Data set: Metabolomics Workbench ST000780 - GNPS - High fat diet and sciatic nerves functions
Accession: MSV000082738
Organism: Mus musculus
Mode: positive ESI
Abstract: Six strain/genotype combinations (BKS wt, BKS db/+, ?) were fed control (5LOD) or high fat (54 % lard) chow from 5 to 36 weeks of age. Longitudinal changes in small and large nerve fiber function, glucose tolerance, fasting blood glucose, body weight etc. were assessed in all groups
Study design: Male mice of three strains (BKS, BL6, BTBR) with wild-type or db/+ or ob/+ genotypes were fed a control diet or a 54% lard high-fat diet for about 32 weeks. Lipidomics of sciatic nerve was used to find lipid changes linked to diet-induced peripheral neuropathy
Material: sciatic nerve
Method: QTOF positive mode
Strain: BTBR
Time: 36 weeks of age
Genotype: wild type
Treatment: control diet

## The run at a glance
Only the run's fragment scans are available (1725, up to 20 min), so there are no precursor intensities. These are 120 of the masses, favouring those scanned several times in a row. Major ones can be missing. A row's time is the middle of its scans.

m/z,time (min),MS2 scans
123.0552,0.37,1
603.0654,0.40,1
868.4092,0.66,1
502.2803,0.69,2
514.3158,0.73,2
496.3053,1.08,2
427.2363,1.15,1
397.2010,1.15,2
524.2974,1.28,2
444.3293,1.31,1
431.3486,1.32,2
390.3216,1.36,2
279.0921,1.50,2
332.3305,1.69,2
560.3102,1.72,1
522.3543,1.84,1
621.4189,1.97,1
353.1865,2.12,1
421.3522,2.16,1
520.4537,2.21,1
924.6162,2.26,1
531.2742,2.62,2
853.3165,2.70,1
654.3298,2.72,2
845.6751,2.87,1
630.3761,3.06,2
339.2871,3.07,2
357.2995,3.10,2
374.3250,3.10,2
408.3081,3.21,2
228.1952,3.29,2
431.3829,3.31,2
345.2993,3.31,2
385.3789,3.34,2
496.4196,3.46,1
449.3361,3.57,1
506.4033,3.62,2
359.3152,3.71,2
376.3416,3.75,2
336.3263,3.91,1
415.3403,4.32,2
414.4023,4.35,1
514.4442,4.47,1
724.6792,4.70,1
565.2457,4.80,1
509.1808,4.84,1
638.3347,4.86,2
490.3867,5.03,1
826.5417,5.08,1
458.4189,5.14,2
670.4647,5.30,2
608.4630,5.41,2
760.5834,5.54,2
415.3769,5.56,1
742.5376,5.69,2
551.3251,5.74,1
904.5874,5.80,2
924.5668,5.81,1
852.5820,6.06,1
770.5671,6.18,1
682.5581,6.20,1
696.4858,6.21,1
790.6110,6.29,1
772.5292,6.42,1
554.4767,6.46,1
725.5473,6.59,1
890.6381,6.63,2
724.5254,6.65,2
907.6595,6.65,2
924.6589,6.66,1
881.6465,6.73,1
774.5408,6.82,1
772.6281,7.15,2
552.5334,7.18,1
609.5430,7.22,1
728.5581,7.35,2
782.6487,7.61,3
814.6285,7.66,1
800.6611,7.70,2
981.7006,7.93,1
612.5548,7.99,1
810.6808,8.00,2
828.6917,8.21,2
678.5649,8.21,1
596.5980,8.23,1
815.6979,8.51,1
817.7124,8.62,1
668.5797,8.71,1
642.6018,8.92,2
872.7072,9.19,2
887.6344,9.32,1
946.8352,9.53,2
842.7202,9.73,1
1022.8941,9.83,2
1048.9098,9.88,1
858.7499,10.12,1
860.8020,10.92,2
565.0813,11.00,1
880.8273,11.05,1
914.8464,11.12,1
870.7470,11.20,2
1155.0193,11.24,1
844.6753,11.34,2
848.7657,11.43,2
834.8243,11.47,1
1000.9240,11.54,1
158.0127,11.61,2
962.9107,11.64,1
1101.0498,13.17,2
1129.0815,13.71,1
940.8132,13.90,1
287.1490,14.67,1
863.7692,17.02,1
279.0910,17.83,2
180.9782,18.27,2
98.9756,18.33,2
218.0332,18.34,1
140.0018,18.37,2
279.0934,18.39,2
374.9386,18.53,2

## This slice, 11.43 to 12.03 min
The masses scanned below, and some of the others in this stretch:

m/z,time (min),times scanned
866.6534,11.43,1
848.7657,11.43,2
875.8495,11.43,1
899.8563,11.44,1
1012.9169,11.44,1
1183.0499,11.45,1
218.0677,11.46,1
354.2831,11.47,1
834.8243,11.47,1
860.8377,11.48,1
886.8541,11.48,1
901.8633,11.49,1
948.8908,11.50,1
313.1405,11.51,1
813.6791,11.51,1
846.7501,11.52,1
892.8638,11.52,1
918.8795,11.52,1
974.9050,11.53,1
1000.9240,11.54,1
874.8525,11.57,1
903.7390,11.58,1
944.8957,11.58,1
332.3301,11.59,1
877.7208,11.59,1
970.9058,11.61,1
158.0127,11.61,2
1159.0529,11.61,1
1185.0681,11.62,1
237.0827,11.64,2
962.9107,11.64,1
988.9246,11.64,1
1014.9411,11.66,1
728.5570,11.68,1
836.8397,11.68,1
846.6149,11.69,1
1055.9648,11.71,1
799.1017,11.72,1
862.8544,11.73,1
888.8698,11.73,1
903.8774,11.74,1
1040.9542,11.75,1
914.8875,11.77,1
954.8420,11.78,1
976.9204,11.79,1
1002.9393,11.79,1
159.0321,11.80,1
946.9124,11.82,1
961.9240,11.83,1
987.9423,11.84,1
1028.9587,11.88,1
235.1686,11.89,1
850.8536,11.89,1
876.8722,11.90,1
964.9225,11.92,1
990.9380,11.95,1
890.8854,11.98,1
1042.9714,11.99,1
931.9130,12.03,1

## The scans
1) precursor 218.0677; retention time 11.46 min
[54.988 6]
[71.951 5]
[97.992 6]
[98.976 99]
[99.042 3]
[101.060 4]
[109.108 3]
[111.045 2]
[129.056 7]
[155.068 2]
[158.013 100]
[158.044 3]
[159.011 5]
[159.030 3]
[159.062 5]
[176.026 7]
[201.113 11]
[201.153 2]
Likely calcium adduct ion: CaC5H17NO4Na+.

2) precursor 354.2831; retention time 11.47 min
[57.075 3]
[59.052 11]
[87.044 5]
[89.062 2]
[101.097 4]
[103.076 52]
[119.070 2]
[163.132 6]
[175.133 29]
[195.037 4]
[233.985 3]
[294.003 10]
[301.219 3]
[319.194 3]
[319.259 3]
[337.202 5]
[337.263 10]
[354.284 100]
Ion C17H40NO6+, likely [M+NH4]+ of C17H36O6; structure open. Likely class: Organooxygen compounds.
Possible structures for C17H36O6 [M+NH4]+ (probability): CCCCOCCOCCOCOCCOCCOCCCC 0.41; other 0.59
Peak assignments: 87.044: C4H7O2+; 101.097: C6H13O+; 103.076: C5H11O2+; 119.070: C5H11O3+; 163.132: C8H19O3+; 175.133: C9H19O3+; 354.284: C17H40NO6+ (precursor)

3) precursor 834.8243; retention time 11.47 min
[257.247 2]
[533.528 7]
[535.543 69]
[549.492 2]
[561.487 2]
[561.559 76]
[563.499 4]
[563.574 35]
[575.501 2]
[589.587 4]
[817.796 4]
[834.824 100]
Tentative composition C54H108NO4+. Likely class: Fatty Acyls.
Peak assignments: 533.528: C36H69O2+; 535.543: C36H71O2+; 561.559: C38H73O2+; 563.574: C38H75O2+; 817.796: C54H105O4+ (NH3 lost); 834.824: C54H108NO4+ (precursor)

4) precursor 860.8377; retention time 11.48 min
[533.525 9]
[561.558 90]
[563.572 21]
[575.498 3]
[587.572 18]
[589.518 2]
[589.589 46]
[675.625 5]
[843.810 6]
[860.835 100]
Tentative composition C56H110NO4+.
Peak assignments: 533.525: C36H69O2+; 561.558: C38H73O2+; 563.572: C38H75O2+; 587.572: C40H75O2+; 589.589: C40H77O2+; 675.625: C44H83O4+; 843.810: C56H107O4+ (NH3 lost); 860.835: C56H110NO4+ (precursor)

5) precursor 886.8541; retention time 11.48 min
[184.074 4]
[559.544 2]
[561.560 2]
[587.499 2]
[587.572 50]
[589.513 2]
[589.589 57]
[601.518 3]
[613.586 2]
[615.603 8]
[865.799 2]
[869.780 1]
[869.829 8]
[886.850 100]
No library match. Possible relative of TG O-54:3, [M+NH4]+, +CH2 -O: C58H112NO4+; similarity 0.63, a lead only. No confident formula. Precursor loses NH3 to 869.829.

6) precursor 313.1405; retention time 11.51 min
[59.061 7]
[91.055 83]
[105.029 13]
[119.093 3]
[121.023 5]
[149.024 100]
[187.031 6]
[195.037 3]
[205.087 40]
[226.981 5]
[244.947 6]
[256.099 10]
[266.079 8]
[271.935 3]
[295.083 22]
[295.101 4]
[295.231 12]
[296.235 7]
Tentative composition C19H21O4+. The call may need more than this one scan.
Possible structures for C19H20O4 [M+H]+ (probability): Benzyl butyl phthalate, CCCCOC(=O)c1ccccc1C(=O)OCc1ccccc1 0.56; other 0.44
Peak assignments: 91.055: C7H7+; 149.024: C8H5O3+; 205.087: C12H13O3+

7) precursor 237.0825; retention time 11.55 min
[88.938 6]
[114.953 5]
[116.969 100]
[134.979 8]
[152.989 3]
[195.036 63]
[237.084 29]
Likely inorganic or metal-containing ion.

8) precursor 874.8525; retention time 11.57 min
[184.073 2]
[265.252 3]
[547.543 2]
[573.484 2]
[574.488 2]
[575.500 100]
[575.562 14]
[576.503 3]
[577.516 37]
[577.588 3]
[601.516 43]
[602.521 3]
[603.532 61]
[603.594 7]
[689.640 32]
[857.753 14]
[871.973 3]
Tentative composition C57H112NO4+. This ion alone may not settle the call. Much of the strong signal is not assigned to this ion.

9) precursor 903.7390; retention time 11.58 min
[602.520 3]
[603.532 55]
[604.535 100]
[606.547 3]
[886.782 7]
Tentative composition C57H100NaO6+.

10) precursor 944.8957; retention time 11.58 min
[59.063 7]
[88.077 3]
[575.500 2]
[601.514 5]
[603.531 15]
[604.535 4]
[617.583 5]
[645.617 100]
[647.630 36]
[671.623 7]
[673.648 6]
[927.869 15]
Tentative composition C61H118NO5+.
Peak assignments: 603.531: C39H71O4+; 617.583: C41H77O3+; 645.617: C43H81O3+; 647.630: C43H83O3+; 673.648: C45H85O3+; 927.869: C61H115O5+ (NH3 lost)

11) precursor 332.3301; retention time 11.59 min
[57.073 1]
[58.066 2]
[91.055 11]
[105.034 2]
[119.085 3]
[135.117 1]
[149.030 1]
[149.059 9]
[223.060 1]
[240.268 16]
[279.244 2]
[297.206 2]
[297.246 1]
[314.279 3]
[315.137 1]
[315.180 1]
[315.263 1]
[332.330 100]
[M]+ of C23H42N; a weak lead is Benzyl-dimethyl-tetradecylammonium, CCCCCCCCCCCCCC[N+](C)(C)Cc1ccccc1 or something close to it.
Peak assignments: 58.066: C3H8N+; 91.055: C7H7+; 119.085: C9H11+; 135.117: C10H15+; 240.268: C16H34N+ (C7H8 lost); 332.330: C23H42N+ (precursor)

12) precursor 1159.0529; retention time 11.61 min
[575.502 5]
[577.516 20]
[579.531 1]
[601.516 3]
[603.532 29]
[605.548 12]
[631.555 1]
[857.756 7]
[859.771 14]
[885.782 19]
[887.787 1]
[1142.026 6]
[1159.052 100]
Ion formula C73H140NO8+; adduct and structure open.

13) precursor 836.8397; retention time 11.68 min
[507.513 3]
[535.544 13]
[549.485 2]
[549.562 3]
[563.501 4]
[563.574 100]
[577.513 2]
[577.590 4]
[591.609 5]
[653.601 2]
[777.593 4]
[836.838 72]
Tentative composition C54H110NO4+.
Peak assignments: 535.544: C36H71O2+; 563.574: C38H75O2+; 577.590: C39H77O2+; 591.609: C40H79O2+; 836.838: C54H110NO4+ (precursor)

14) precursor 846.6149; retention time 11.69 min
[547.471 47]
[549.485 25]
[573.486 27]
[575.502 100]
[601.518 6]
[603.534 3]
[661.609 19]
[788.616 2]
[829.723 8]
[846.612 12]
Tentative composition C46H89NO10P+. This scan alone may not settle the call.
Peak assignments: 547.471: C35H63O4+; 549.485: C35H65O4+; 573.486: C37H65O4+; 575.502: C37H67O4+; 601.518: C39H69O4+; 846.612: C46H89NO10P+ (precursor)

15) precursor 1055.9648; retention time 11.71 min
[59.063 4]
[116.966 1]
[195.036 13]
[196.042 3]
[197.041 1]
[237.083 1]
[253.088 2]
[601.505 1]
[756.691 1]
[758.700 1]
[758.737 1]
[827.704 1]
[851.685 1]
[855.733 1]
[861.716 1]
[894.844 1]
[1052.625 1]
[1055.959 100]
Ion formula C67H127N2O6+; adduct and structure open. This ion alone may not settle the call.

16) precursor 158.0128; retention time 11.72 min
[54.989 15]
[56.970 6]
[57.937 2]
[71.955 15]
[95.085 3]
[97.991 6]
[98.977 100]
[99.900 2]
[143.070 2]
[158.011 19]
Likely inorganic or metal-containing ion.

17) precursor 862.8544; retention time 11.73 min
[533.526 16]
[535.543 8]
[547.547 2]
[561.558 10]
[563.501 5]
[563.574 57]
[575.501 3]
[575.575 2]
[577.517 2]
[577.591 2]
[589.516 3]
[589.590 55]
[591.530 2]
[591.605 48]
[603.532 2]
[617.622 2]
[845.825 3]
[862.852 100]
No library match. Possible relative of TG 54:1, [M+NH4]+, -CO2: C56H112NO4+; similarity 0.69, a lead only. No confident formula.

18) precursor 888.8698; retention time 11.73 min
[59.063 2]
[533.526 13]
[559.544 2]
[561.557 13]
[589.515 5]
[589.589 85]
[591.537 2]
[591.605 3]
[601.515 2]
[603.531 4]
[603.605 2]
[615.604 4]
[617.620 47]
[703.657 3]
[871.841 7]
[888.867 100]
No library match. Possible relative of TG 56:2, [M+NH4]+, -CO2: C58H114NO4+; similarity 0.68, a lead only. No confident formula.

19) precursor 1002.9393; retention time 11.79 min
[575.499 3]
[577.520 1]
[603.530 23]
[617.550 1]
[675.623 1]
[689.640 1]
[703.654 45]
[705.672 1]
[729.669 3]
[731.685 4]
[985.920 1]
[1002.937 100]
triacylglycerol; TG 61:2; C64H120O6; [M+NH4]+.
Peak assignments: 575.499: C37H67O4+; 603.530: C39H71O4+; 703.654: C46H87O4+; 729.669: C48H89O4+; 731.685: C48H91O4+; 1002.937: C64H124NO6+ (precursor)

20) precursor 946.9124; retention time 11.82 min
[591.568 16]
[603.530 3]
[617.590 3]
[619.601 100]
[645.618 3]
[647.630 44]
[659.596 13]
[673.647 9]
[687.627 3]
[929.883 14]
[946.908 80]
Ion C61H120NO5+, likely [M+NH4]+ of C61H116O5; structure open.
Peak assignments: 591.568: C39H75O3+; 619.601: C41H79O3+; 647.630: C43H83O3+; 673.647: C45H85O3+; 929.883: C61H117O5+ (NH3 lost); 946.908: C61H120NO5+ (precursor)

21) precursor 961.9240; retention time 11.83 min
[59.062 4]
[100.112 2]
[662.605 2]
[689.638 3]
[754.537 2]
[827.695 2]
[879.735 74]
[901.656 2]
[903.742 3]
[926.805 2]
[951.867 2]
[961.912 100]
Tentative composition C61H121N2O5+. This ion alone may not settle the call.

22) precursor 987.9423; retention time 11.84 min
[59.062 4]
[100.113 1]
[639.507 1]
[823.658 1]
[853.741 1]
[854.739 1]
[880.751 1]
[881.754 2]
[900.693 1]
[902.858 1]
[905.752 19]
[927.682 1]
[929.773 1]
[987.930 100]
Ion formula C63H123N2O5+; adduct and structure open. This ion alone may not settle the call.

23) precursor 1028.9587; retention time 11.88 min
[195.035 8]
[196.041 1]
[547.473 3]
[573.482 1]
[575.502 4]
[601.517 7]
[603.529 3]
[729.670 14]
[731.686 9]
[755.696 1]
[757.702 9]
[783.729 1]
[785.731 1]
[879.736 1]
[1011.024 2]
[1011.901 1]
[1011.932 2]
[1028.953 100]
Tentative composition C66H126NO6+.
Peak assignments: 575.502: C37H67O4+; 601.517: C39H69O4+; 729.670: C48H89O4+; 731.686: C48H91O4+; 755.696: C50H91O4+; 757.702: C50H93O4+; 1011.932: C66H123O6+ (NH3 lost); 1028.953: C66H126NO6+ (precursor)

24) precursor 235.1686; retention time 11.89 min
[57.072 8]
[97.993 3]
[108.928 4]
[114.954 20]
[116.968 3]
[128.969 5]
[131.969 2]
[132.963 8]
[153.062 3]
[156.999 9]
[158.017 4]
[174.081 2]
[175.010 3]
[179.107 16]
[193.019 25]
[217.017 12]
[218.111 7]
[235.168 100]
Ion C15H23O2+, likely [M+H]+ of C15H22O2; structure open.

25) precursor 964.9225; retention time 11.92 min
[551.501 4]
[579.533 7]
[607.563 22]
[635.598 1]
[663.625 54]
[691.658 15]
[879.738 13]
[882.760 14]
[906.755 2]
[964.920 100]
[M+NH4]+ of TG 58:0, C61H118O6 (rule-based lipid annotation). Only the total of carbons and double bonds is known.
Peak assignments: 551.501: C35H67O4+; 579.533: C37H71O4+; 607.563: C39H75O4+; 663.625: C43H83O4+; 691.658: C45H87O4+; 964.920: C61H122NO6+ (precursor)

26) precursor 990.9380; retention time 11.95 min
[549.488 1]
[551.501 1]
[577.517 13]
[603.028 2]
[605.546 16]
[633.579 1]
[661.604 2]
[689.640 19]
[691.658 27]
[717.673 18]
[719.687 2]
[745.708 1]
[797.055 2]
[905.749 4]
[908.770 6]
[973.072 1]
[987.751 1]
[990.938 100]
triacylglycerol; TG 60:1; C63H120O6; [M+NH4]+.
Peak assignments: 549.488: C35H65O4+; 577.517: C37H69O4+; 605.546: C39H73O4+; 633.579: C41H77O4+; 689.640: C45H85O4+; 691.658: C45H87O4+; 717.673: C47H89O4+; 719.687: C47H91O4+; 745.708: C49H93O4+; 990.938: C63H124NO6+ (precursor)

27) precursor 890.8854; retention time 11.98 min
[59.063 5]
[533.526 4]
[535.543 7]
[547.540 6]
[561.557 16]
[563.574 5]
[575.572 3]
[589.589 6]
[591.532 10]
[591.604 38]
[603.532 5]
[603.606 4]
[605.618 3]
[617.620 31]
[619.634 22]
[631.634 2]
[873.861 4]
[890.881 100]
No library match. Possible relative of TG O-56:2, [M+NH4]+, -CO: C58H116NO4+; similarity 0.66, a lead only. No confident formula. Precursor loses NH3 to 873.861.

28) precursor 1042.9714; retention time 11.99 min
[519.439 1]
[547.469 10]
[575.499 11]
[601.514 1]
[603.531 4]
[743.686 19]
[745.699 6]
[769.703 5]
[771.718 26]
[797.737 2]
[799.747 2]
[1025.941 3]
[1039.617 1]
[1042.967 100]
Ion formula C67H128NO6+; adduct and structure open. Likely class: Glycerolipids.
Peak assignments: 575.499: C37H67O4+; 603.531: C39H71O4+; 743.686: C49H91O4+; 769.703: C51H93O4+; 771.718: C51H95O4+; 797.737: C53H97O4+; 1025.941: C67H125O6+ (NH3 lost); 1042.967: C67H128NO6+ (precursor)

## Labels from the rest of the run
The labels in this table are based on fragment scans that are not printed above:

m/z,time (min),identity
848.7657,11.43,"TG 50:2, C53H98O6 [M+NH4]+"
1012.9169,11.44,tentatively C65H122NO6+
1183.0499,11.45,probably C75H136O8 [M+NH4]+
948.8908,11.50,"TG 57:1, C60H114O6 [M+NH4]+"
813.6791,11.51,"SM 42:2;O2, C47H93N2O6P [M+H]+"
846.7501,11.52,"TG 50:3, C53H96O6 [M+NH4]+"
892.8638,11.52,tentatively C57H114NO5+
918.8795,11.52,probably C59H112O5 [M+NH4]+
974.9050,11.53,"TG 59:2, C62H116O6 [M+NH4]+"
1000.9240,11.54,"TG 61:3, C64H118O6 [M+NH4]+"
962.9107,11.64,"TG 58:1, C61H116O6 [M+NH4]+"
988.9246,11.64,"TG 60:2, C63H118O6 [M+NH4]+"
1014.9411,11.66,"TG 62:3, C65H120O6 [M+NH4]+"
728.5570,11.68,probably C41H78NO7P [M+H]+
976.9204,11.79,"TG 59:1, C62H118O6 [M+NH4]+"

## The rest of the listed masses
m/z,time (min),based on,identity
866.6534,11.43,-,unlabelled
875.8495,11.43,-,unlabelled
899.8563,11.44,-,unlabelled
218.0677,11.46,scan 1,probably a calcium adduct ion
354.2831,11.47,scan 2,probably C17H36O6 [M+NH4]+
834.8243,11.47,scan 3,tentatively C54H108NO4+
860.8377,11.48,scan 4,tentatively C56H110NO4+
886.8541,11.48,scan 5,unlabelled
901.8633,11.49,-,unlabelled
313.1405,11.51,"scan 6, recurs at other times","tentatively C19H21O4+ (perhaps background, or a peak's tail)"
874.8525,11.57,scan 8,tentatively C57H112NO4+ (the spectrum may be mixed)
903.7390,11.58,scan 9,tentatively C57H100NaO6+
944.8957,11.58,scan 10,tentatively C61H118NO5+
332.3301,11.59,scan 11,"tentatively Benzyl-dimethyl-tetradecylammonium or an isomer, C23H42N [M]+, usually a lab contaminant"
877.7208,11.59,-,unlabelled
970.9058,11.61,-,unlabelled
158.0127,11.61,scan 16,probably an inorganic or metal-containing ion
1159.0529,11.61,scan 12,probably C73H140NO8+
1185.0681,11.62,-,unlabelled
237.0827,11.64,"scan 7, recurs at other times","probably an inorganic or metal-containing ion (perhaps background, or a peak's tail)"
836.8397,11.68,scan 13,tentatively C54H110NO4+
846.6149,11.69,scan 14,tentatively C46H89NO10P+
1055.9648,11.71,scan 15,probably C67H127N2O6+
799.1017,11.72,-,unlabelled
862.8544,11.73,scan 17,unlabelled
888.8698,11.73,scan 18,unlabelled
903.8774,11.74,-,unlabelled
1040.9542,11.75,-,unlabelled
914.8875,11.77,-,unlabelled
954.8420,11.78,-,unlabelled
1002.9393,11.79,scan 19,"TG 61:2, C64H120O6 [M+NH4]+"
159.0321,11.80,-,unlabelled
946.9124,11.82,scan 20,probably C61H116O5 [M+NH4]+
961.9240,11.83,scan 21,tentatively C61H121N2O5+
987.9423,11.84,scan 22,probably C63H123N2O5+
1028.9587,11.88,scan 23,tentatively C66H126NO6+
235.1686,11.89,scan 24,probably C15H22O2 [M+H]+
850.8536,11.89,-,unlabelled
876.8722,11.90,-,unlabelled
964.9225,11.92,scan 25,"TG 58:0, C61H118O6 [M+NH4]+"
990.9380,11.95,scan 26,"TG 60:1, C63H120O6 [M+NH4]+"
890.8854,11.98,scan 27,unlabelled
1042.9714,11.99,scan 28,C67H128NO6+
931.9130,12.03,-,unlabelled